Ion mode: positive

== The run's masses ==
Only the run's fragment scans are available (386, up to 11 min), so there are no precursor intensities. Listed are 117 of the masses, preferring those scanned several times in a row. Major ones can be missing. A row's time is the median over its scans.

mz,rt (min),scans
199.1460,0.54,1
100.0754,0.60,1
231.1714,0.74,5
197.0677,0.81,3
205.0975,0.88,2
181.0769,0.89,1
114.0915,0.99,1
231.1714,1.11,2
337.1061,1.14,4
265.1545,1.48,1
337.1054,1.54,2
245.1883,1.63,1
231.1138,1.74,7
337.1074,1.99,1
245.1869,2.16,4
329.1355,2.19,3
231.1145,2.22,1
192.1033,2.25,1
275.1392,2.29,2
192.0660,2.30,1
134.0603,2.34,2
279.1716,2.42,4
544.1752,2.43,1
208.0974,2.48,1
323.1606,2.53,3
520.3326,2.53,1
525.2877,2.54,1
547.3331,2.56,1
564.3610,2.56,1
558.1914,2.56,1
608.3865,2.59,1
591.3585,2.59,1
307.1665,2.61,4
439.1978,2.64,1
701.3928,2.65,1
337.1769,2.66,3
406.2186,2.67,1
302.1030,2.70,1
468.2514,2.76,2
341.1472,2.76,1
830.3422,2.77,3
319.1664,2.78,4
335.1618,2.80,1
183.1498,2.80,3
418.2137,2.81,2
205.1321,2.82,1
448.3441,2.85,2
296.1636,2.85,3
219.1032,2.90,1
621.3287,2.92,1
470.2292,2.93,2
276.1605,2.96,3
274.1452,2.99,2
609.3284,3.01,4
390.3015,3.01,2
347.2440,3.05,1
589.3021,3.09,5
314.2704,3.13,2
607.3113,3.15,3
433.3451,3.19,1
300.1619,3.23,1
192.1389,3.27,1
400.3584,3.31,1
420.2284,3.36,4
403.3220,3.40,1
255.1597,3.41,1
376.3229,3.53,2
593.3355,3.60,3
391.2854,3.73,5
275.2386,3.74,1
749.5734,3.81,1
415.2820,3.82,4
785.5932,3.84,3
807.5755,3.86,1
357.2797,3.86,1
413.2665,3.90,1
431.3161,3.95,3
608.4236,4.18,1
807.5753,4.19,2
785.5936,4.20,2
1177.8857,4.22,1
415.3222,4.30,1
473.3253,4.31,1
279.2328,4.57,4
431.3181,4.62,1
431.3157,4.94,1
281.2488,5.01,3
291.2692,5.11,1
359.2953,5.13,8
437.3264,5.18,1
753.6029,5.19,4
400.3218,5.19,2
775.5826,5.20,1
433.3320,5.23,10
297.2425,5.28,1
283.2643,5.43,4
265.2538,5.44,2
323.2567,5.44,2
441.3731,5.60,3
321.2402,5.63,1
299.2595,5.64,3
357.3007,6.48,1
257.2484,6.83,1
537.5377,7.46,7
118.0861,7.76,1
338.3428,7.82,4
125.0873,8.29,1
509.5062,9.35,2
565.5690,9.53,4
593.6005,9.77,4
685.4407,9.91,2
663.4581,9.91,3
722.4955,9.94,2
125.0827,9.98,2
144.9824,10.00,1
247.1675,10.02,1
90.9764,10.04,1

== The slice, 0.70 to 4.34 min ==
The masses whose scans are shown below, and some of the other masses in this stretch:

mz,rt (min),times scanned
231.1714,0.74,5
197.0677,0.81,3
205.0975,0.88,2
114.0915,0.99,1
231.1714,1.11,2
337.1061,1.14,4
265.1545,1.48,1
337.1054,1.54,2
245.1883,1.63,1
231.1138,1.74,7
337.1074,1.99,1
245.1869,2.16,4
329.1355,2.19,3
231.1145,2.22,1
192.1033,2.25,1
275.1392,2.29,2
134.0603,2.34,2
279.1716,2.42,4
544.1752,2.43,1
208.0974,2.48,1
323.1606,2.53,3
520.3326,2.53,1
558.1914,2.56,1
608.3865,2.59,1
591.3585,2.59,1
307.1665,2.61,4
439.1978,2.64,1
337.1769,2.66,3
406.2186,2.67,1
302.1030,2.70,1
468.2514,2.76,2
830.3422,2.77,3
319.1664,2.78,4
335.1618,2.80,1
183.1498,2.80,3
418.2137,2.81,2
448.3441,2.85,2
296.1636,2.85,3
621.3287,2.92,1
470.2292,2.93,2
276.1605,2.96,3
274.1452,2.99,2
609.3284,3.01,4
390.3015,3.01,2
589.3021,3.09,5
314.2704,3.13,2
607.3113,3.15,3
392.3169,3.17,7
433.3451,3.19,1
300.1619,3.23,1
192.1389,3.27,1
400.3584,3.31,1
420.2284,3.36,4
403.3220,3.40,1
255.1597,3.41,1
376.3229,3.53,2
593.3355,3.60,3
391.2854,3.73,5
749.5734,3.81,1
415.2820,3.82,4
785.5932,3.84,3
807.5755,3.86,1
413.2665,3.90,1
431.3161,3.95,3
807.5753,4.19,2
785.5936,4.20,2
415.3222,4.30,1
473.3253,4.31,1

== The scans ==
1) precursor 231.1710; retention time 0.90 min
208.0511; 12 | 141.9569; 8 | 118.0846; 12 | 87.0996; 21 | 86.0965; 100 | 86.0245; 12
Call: Likely formula C11H22N2O3 ([M+H]+, ion C11H23N2O3+).
Peak assignments:
86.0965: C5H12N+ loss of C6H11NO3
86.0245: C3H4NO2+ loss of C8H19NO

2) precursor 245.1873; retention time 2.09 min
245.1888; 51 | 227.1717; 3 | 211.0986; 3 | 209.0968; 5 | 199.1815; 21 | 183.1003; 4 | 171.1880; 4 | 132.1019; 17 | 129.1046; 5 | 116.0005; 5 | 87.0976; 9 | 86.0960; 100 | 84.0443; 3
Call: C12H24N2O3, seen as [M+H]+. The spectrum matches Leucylleucine, CC(C)CC(N)C(=O)NC(CC(C)C)C(=O)O (MSI level 2). Isomers are not excluded.
Peak assignments:
199.1815: C11H23N2O+ loss of CH2O2
132.1019: C6H14NO2+ loss of C6H11NO
86.0960: C5H12N+ loss of C7H13NO3

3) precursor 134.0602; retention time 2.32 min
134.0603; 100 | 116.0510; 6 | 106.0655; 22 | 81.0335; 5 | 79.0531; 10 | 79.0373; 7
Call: Composition C8H8NO+; not identified further.
Peak assignments:
134.0603: C8H8NO+ precursor
106.0655: C7H8N+ loss of CO
81.0335: C5H5O+ loss of C3H3N
79.0531: C6H7+ loss of C2HNO
Structure candidates for C8H7NO [M+H]+, most likely first:
Isoindolin-1-one, OC1=NCc2ccccc21, p=7%
2-Oxindole, O=C1Cc2ccccc2N1, p=4%
5-hydroxyindole, Oc1ccc2[nH]ccc2c1, p=4%
something else, p=85%

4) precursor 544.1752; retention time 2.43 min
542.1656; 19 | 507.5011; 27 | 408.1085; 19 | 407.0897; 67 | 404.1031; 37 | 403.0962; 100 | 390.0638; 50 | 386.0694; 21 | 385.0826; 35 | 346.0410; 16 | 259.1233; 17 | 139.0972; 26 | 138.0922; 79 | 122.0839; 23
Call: Small ions: 138.0922 C8H12NO+. No confident formula. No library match.

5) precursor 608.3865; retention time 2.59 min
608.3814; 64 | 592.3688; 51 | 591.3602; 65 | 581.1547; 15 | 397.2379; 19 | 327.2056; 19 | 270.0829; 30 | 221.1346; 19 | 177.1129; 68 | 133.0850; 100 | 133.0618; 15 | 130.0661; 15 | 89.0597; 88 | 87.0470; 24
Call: Composition C26H58NO14+; not identified further.
Peak assignments:
608.3814: C26H58NO14+ precursor
591.3602: C26H55O14+ loss of NH3
327.2056: C17H29NO5+•
270.0829: C8H16NO9+
177.1129: C8H17O4+
133.0850: C6H13O3+
89.0597: C4H9O2+

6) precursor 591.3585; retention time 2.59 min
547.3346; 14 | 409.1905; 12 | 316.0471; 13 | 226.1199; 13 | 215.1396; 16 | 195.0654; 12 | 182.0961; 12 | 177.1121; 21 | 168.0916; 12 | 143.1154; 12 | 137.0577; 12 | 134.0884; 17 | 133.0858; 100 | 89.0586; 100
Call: Likely HO-PEG13-OH, OCCOCCOCCOCCOCCOCCOCCOCCOCCOCCOCCOCCOCCO (C26H54O14, [M+H]+).
Peak assignments:
547.3346: C24H51O13+ loss of C2H4O
226.1199: C12H18O4+•
195.0654: C10H11O4+
177.1121: C8H17O4+ (*CCOCCOCCOCCO)
133.0858: C6H13O3+ (*CCOCCOCCO)
89.0586: C4H9O2+ (*CCOCCO)
Structure candidates for C26H54O14 [M+H]+, most likely first:
HO-PEG13-OH, OCCOCCOCCOCCOCCOCCOCCOCCOCCOCCOCCOCCOCCO, p=85%
something else, p=15%

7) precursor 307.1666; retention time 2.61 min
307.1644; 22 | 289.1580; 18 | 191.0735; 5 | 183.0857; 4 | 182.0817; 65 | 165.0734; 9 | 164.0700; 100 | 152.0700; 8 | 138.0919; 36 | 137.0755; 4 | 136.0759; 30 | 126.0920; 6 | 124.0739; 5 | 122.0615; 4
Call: Composition C16H23N2O4+; not identified further.
Peak assignments:
307.1644: C16H23N2O4+ precursor
182.0817: C9H12NO3+ loss of C7H11NO
164.0700: C9H10NO2+ loss of C7H13NO2
152.0700: C8H10NO2+ loss of C8H13NO2
138.0919: C8H12NO+ loss of C8H11NO3
136.0759: C8H10NO+ loss of C8H13NO3
126.0920: C7H12NO+ loss of C9H11NO3

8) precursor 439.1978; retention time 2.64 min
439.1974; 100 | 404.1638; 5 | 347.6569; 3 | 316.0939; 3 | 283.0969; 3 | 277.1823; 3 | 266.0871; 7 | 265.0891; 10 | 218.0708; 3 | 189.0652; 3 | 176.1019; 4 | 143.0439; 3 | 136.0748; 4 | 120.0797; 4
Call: Ion formula probably C23H27N4O5+.
Peak assignments:
439.1974: C23H27N4O5+ precursor
316.0939: C15H14N3O5+ loss of C8H13N
283.0969: C17H15O4+ loss of C6H12N4O
277.1823: C20H23N+•
265.0891: C20H11N+•
218.0708: C14H8N3+
189.0652: C10H9N2O2+
176.1019: C6H14N3O3+
143.0439: C5H7N2O3+
136.0748: C8H10NO+
120.0797: C8H10N+

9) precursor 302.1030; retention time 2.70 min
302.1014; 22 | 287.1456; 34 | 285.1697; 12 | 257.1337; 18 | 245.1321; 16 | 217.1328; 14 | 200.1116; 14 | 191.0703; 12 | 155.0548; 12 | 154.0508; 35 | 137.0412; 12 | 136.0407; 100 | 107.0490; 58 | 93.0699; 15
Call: Likely formula C16H15NO5 ([M+H]+, ion C16H16NO5+).

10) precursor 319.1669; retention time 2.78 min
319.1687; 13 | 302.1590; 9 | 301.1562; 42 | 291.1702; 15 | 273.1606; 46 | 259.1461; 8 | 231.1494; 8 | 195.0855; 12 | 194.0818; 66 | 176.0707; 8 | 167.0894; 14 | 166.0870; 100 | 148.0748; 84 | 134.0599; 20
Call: Likely formula C17H22N2O4 ([M+H]+, ion C17H23N2O4+).
Peak assignments:
301.1562: C17H21N2O3+ loss of H2O
291.1702: C16H23N2O3+ loss of CO
273.1606: C16H21N2O2+ loss of CH2O2
231.1494: C14H19N2O+ loss of C3H4O3
194.0818: C10H12NO3+ loss of C7H11NO
176.0707: C10H10NO2+ loss of C7H13NO2
166.0870: C9H12NO2+ loss of C8H11NO2
148.0748: C9H10NO+ loss of C8H13NO3
134.0599: C8H8NO+ loss of C9H15NO3

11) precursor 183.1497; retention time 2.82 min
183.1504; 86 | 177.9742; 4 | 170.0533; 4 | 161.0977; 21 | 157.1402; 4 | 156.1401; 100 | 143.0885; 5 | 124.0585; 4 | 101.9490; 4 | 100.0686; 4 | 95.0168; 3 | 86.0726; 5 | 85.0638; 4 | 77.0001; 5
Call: Composition C10H19N2O+; not identified further. A better scan would help confirm this. Much of the strong signal is not assigned to this ion.

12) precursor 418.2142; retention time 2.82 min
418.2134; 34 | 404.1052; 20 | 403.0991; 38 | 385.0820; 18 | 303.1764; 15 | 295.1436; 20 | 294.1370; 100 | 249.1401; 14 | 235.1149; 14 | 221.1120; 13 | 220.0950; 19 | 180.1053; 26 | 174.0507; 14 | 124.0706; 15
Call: No confident formula. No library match.

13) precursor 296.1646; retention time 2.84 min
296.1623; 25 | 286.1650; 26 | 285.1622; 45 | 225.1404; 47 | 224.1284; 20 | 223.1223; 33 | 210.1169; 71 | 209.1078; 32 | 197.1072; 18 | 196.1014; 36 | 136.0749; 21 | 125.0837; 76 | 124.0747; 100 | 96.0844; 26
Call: Ion formula probably C19H22NO2+. Much of the strong signal is not assigned to this ion.

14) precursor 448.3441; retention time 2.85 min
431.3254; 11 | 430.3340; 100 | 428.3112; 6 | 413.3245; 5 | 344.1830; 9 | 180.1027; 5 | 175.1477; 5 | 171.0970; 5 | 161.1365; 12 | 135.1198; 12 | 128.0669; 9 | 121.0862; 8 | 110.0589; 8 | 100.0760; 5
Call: Ion formula probably C27H46NO4+. Likely class: Steroids and steroid derivatives.
Peak assignments:
430.3340: C27H44NO3+ loss of H2O
180.1027: C10H14NO2+
175.1477: C13H19+
121.0862: C5H13O3+
110.0589: C6H8NO+
100.0760: C5H10NO+

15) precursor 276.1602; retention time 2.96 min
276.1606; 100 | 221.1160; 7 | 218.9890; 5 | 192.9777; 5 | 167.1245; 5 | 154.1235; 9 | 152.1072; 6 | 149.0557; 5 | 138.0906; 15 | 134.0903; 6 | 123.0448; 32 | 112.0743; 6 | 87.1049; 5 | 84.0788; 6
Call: Likely formula C16H21NO3 ([M+H]+, ion C16H22NO3+).
Peak assignments:
276.1606: C16H22NO3+ precursor
221.1160: C13H17O3+ loss of C3H5N
154.1235: C9H16NO+ loss of C7H6O2
152.1072: C9H14NO+ loss of C7H8O2
138.0906: C8H12NO+ loss of C8H10O2
123.0448: C7H7O2+ loss of C9H15NO

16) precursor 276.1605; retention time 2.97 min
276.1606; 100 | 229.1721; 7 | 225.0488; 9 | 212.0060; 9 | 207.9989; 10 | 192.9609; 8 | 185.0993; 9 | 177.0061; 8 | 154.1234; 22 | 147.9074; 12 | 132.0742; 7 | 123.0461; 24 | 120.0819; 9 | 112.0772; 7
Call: Ion formula probably C16H22NO3+. A better scan would help confirm this.

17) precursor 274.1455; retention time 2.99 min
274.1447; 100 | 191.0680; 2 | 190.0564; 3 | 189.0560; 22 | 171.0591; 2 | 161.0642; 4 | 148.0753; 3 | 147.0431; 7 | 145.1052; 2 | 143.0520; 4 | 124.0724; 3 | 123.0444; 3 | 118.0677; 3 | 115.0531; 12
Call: Likely formula C16H19NO3 ([M+H]+, ion C16H20NO3+).

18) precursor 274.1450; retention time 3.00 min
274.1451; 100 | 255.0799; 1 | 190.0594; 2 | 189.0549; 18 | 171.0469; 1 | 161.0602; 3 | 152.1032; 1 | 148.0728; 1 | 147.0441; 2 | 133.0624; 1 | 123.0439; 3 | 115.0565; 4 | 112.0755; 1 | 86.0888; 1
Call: Composition C16H20NO3+; not identified further. A better scan would help confirm this.
Peak assignments:
274.1451: C16H20NO3+ precursor
189.0549: C11H9O3+ loss of C5H11N
161.0602: C10H9O2+ loss of C6H11NO
147.0441: C9H7O2+ loss of C7H13NO
123.0439: C7H7O2+ loss of C9H13NO
112.0755: C6H10NO+ loss of C10H10O2

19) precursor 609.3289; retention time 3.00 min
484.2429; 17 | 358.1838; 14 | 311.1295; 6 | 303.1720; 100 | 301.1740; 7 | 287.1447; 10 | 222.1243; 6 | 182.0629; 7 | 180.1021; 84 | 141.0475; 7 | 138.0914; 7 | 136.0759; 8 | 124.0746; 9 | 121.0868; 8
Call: Ion formula probably C33H45N4O7+. Likely class: Tetrapyrroles and derivatives.
Peak assignments:
484.2429: C26H34N3O6+ loss of C7H11NO
301.1740: C14H25N2O5+
287.1447: C21H19O+
222.1243: C11H16N3O2+
180.1021: C10H14NO2+
138.0914: C8H12NO+
136.0759: C8H10NO+
124.0746: C7H10NO+
121.0868: C5H13O3+

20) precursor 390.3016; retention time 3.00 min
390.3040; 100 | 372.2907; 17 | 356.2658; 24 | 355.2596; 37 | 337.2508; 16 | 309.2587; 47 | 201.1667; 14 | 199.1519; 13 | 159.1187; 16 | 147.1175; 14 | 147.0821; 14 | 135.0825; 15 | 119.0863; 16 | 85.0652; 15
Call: Mass differences fit H2O to 372.2907. Small ions: 147.1175 C11H15+, 119.0863 C9H11+, 85.0652 C5H9O+. No confident formula. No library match.

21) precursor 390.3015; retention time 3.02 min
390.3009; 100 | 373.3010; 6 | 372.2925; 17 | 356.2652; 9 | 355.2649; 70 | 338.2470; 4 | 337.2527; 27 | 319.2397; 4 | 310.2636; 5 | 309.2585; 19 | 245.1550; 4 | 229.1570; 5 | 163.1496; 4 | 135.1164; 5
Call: Ion formula probably C24H40NO3+.
Peak assignments:
390.3009: C24H40NO3+ precursor
355.2649: C24H35O2+ loss of H2O + NH3
338.2470: C23H32NO+
337.2527: C24H33O+ loss of 2 H2O + NH3
319.2397: C24H31+
309.2585: C23H33+
245.1550: C16H21O2+ loss of C8H19NO
229.1570: C16H21O+ loss of C8H19NO2
135.1164: C10H15+

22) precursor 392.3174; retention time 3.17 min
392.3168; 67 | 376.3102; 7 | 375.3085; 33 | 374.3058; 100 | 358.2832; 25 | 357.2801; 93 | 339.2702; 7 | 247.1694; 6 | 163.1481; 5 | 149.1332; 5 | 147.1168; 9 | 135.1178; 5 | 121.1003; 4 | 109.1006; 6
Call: Composition C24H42NO3+; not identified further.
Peak assignments:
392.3168: C24H42NO3+ precursor
374.3058: C24H40NO2+ loss of H2O
357.2801: C24H37O2+ loss of H2O + NH3
339.2702: C24H35O+ loss of 2 H2O + NH3
247.1694: C16H23O2+ loss of C8H19NO
163.1481: C12H19+
149.1332: C11H17+
147.1168: C11H15+
135.1178: C10H15+
121.1003: C9H13+
109.1006: C8H13+

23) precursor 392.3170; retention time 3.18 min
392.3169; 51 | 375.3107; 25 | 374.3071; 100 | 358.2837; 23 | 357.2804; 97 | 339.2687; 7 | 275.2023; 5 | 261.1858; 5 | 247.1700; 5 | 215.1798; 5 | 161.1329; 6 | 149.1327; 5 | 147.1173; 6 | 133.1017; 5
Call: Composition C24H42NO3+; not identified further.
Peak assignments:
392.3169: C24H42NO3+ precursor
374.3071: C24H40NO2+ loss of H2O
357.2804: C24H37O2+ loss of H2O + NH3
339.2687: C24H35O+ loss of 2 H2O + NH3
261.1858: C17H25O2+ loss of C7H17NO
247.1700: C16H23O2+ loss of C8H19NO
215.1798: C16H23+ loss of C8H19NO3
161.1329: C12H17+
149.1327: C11H17+
147.1173: C11H15+
133.1017: C10H13+

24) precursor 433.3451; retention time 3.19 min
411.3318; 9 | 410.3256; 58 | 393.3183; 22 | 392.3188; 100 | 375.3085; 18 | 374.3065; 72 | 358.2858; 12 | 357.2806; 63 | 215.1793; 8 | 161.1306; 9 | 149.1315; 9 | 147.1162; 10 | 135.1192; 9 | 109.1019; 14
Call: Ion formula probably C26H45N2O3+. Another ion of the same compound would help confirm this.

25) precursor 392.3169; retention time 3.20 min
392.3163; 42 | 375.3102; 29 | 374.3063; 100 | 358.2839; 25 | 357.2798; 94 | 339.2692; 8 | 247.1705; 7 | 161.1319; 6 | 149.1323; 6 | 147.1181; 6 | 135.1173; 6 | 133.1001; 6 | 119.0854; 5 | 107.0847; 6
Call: Composition C24H42NO3+; not identified further. Likely class: Steroids and steroid derivatives.
Peak assignments:
392.3163: C24H42NO3+ precursor
374.3063: C24H40NO2+ loss of H2O
357.2798: C24H37O2+ loss of H2O + NH3
339.2692: C24H35O+ loss of 2 H2O + NH3
247.1705: C16H23O2+ loss of C8H19NO
161.1319: C12H17+
149.1323: C11H17+
135.1173: C10H15+
133.1001: C10H13+
119.0854: C9H11+
107.0847: C8H11+

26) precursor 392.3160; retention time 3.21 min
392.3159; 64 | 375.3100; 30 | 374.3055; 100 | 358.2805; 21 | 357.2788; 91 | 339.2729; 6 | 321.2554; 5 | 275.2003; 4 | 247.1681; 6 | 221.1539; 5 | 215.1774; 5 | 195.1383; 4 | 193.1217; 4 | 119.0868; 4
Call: Composition C24H42NO3+; not identified further. Likely class: Steroids and steroid derivatives.
Peak assignments:
392.3159: C24H42NO3+ precursor
374.3055: C24H40NO2+ loss of H2O
357.2788: C24H37O2+ loss of H2O + NH3
321.2554: C24H33+
247.1681: C16H23O2+ loss of C8H19NO
221.1539: C14H21O2+ loss of C10H21NO

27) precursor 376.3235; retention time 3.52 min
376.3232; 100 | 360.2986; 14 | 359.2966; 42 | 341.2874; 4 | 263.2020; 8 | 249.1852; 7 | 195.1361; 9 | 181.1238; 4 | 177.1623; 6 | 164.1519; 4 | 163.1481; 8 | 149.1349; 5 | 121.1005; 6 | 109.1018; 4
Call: Composition C24H42NO2+; not identified further.
Peak assignments:
376.3232: C24H42NO2+ precursor
359.2966: C24H39O2+ loss of NH3
263.2020: C17H27O2+ loss of C7H15N
249.1852: C16H25O2+ loss of C8H17N
163.1481: C12H19+
121.1005: C9H13+
109.1018: C8H13+

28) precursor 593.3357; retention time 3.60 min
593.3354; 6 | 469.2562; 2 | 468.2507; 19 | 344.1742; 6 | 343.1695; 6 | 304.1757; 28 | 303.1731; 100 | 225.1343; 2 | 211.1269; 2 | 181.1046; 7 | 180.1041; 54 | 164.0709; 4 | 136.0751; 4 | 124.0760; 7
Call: Likely formula C33H44N4O6 ([M+H]+, ion C33H45N4O6+). Likely class: Tetrapyrroles and derivatives.
Peak assignments:
593.3354: C33H45N4O6+ precursor
344.1742: C22H22N3O+
343.1695: C24H23O2+
303.1731: C22H23O+
164.0709: C9H10NO2+
136.0751: C8H10NO+
124.0760: C7H10NO+
Structure candidates for C33H44N4O6 [M+H]+, most likely first:
Urobilinogen, CCC1=C(C)C(Cc2[nH]c(Cc3[nH]c(CC4NC(=O)C(C)=C4CC)c(C)c3CCC(=O)O)c(CCC(=O)O)c2C)NC1=O, p=47%
CCC1=C(C)C(Cc2[nH]c(Cc3[nH]c(CC4NC(=O)C(CC)=C4C)c(C)c3CCC(=O)O)c(CCC(=O)O)c2C)NC1=O, p=14%
something else, p=39%

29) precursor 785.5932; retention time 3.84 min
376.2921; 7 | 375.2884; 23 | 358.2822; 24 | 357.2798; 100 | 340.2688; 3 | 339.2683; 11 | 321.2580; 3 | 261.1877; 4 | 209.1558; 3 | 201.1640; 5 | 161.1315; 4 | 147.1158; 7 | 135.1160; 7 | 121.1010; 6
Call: Composition C48H81O8+; not identified further.
Peak assignments:
375.2884: C24H39O3+
357.2798: C24H37O2+
339.2683: C24H35O+
201.1640: C15H21+
161.1315: C12H17+
147.1158: C11H15+
135.1160: C10H15+
121.1010: C9H13+

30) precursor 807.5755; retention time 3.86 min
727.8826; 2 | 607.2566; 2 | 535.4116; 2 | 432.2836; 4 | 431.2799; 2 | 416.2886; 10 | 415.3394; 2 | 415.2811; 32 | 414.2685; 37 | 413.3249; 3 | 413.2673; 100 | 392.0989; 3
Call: Composition C48H80NaO8+; not identified further.
Peak assignments:
416.2886: C24H41NaO4+•
Structure candidates for C24H40O4 [2M+Na]+, most likely first:
ChenoDeoxyCholic acid, CC(CCC(=O)O)C1CCC2C3C(O)CC4CC(O)CCC4(C)C3CCC12C, p=12%
Hyodeoxycholic acid, CC(CCC(=O)O)C1CCC2C3CC(O)C4CC(O)CCC4(C)C3CCC12C, p=9%
CC(CCC(=O)O)C1CCC2C3CCC4CC(O)CCC4(C)C3C(O)CC12C, p=7%
Isodeoxycholic acid, CC(CCC(=O)O)C1CCC2C3C(O)CC4CCCCC4(C)C3CC(O)C12C, p=3%
something else, p=69%

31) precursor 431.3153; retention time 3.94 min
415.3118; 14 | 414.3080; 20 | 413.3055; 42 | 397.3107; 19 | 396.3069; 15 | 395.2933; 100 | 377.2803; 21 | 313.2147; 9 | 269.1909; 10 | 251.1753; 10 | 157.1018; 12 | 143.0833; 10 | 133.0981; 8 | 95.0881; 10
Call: Composition C27H43O4+; not identified further.
Peak assignments:
413.3055: C27H41O3+ loss of H2O
395.2933: C27H39O2+ loss of 2 H2O
313.2147: C21H29O2+ loss of C6H14O2
269.1909: C19H25O+ loss of C8H18O3
157.1018: C12H13+

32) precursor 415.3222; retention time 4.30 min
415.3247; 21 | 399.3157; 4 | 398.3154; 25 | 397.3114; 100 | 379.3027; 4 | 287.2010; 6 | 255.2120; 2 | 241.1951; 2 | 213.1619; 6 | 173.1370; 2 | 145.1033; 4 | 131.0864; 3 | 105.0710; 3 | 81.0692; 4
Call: Composition C27H43O3+; not identified further.
Peak assignments:
415.3247: C27H43O3+ precursor
397.3114: C27H41O2+ loss of H2O
287.2010: C19H27O2+ loss of C8H16O

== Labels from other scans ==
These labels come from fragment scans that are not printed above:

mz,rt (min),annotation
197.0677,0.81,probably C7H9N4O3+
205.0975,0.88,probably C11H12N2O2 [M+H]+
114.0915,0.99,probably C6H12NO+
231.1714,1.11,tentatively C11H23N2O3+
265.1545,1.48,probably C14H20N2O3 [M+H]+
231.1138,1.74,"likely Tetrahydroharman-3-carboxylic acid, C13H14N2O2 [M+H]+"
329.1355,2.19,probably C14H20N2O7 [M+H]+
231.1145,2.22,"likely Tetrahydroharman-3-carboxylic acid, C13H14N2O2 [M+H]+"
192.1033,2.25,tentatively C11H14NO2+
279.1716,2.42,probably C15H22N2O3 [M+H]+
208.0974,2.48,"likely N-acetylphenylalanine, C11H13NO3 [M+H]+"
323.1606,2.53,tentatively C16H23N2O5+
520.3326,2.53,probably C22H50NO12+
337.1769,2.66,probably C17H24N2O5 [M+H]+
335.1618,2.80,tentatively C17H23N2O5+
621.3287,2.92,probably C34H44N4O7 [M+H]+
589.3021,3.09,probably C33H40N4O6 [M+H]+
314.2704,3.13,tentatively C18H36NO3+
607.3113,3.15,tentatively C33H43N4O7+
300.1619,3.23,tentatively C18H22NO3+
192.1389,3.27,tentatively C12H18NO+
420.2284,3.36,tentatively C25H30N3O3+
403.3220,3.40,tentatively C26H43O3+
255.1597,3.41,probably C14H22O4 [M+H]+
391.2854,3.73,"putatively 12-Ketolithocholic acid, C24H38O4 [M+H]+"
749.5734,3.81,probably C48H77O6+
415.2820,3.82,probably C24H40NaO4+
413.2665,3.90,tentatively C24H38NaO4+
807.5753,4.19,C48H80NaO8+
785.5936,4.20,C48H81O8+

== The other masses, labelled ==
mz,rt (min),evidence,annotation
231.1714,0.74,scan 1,probably C11H22N2O3 [M+H]+
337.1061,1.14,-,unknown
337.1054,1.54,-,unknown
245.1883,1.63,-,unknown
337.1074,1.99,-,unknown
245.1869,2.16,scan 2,"putatively Leucylleucine or an isomer, C12H24N2O3 [M+H]+"
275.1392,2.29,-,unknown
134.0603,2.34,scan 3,C8H8NO+
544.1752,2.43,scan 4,unknown
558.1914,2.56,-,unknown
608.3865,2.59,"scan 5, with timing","probably [M+NH4]+ of the molecule that gives 591.3585 (likely HO-PEG13-OH), usually a lab contaminant"
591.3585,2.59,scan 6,"likely HO-PEG13-OH, C26H54O14 [M+H]+, usually a lab contaminant"
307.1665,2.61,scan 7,C16H23N2O4+
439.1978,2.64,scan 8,tentatively C23H27N4O5+
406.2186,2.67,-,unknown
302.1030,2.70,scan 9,probably C16H15NO5 [M+H]+
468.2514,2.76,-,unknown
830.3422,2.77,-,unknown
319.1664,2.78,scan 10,probably C17H22N2O4 [M+H]+
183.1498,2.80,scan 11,probably C10H19N2O+ (the spectrum may be mixed)
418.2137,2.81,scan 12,unknown
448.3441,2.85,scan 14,tentatively C27H46NO4+
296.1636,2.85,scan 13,tentatively C19H22NO2+ (the spectrum may be mixed)
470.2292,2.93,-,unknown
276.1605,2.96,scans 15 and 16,probably C16H21NO3 [M+H]+
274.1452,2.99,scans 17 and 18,probably C16H19NO3 [M+H]+
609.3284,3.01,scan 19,tentatively C33H45N4O7+
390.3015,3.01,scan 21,tentatively C24H40NO3+
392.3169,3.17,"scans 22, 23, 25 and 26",C24H42NO3+
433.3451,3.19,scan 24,tentatively C26H45N2O3+
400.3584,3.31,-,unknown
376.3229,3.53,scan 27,C24H42NO2+
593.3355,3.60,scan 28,probably C33H44N4O6 [M+H]+
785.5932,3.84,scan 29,C48H81O8+
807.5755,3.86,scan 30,C48H80NaO8+
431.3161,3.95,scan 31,C27H43O4+
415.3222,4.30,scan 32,C27H43O3+
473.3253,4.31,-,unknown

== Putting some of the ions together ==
- At 2.59 min, 2 masses probably come from one molecule, likely HO-PEG13-OH (C26H54O14), usually a lab contaminant: 591.3585 [M+H]+ and 608.3865 [M+NH4]+.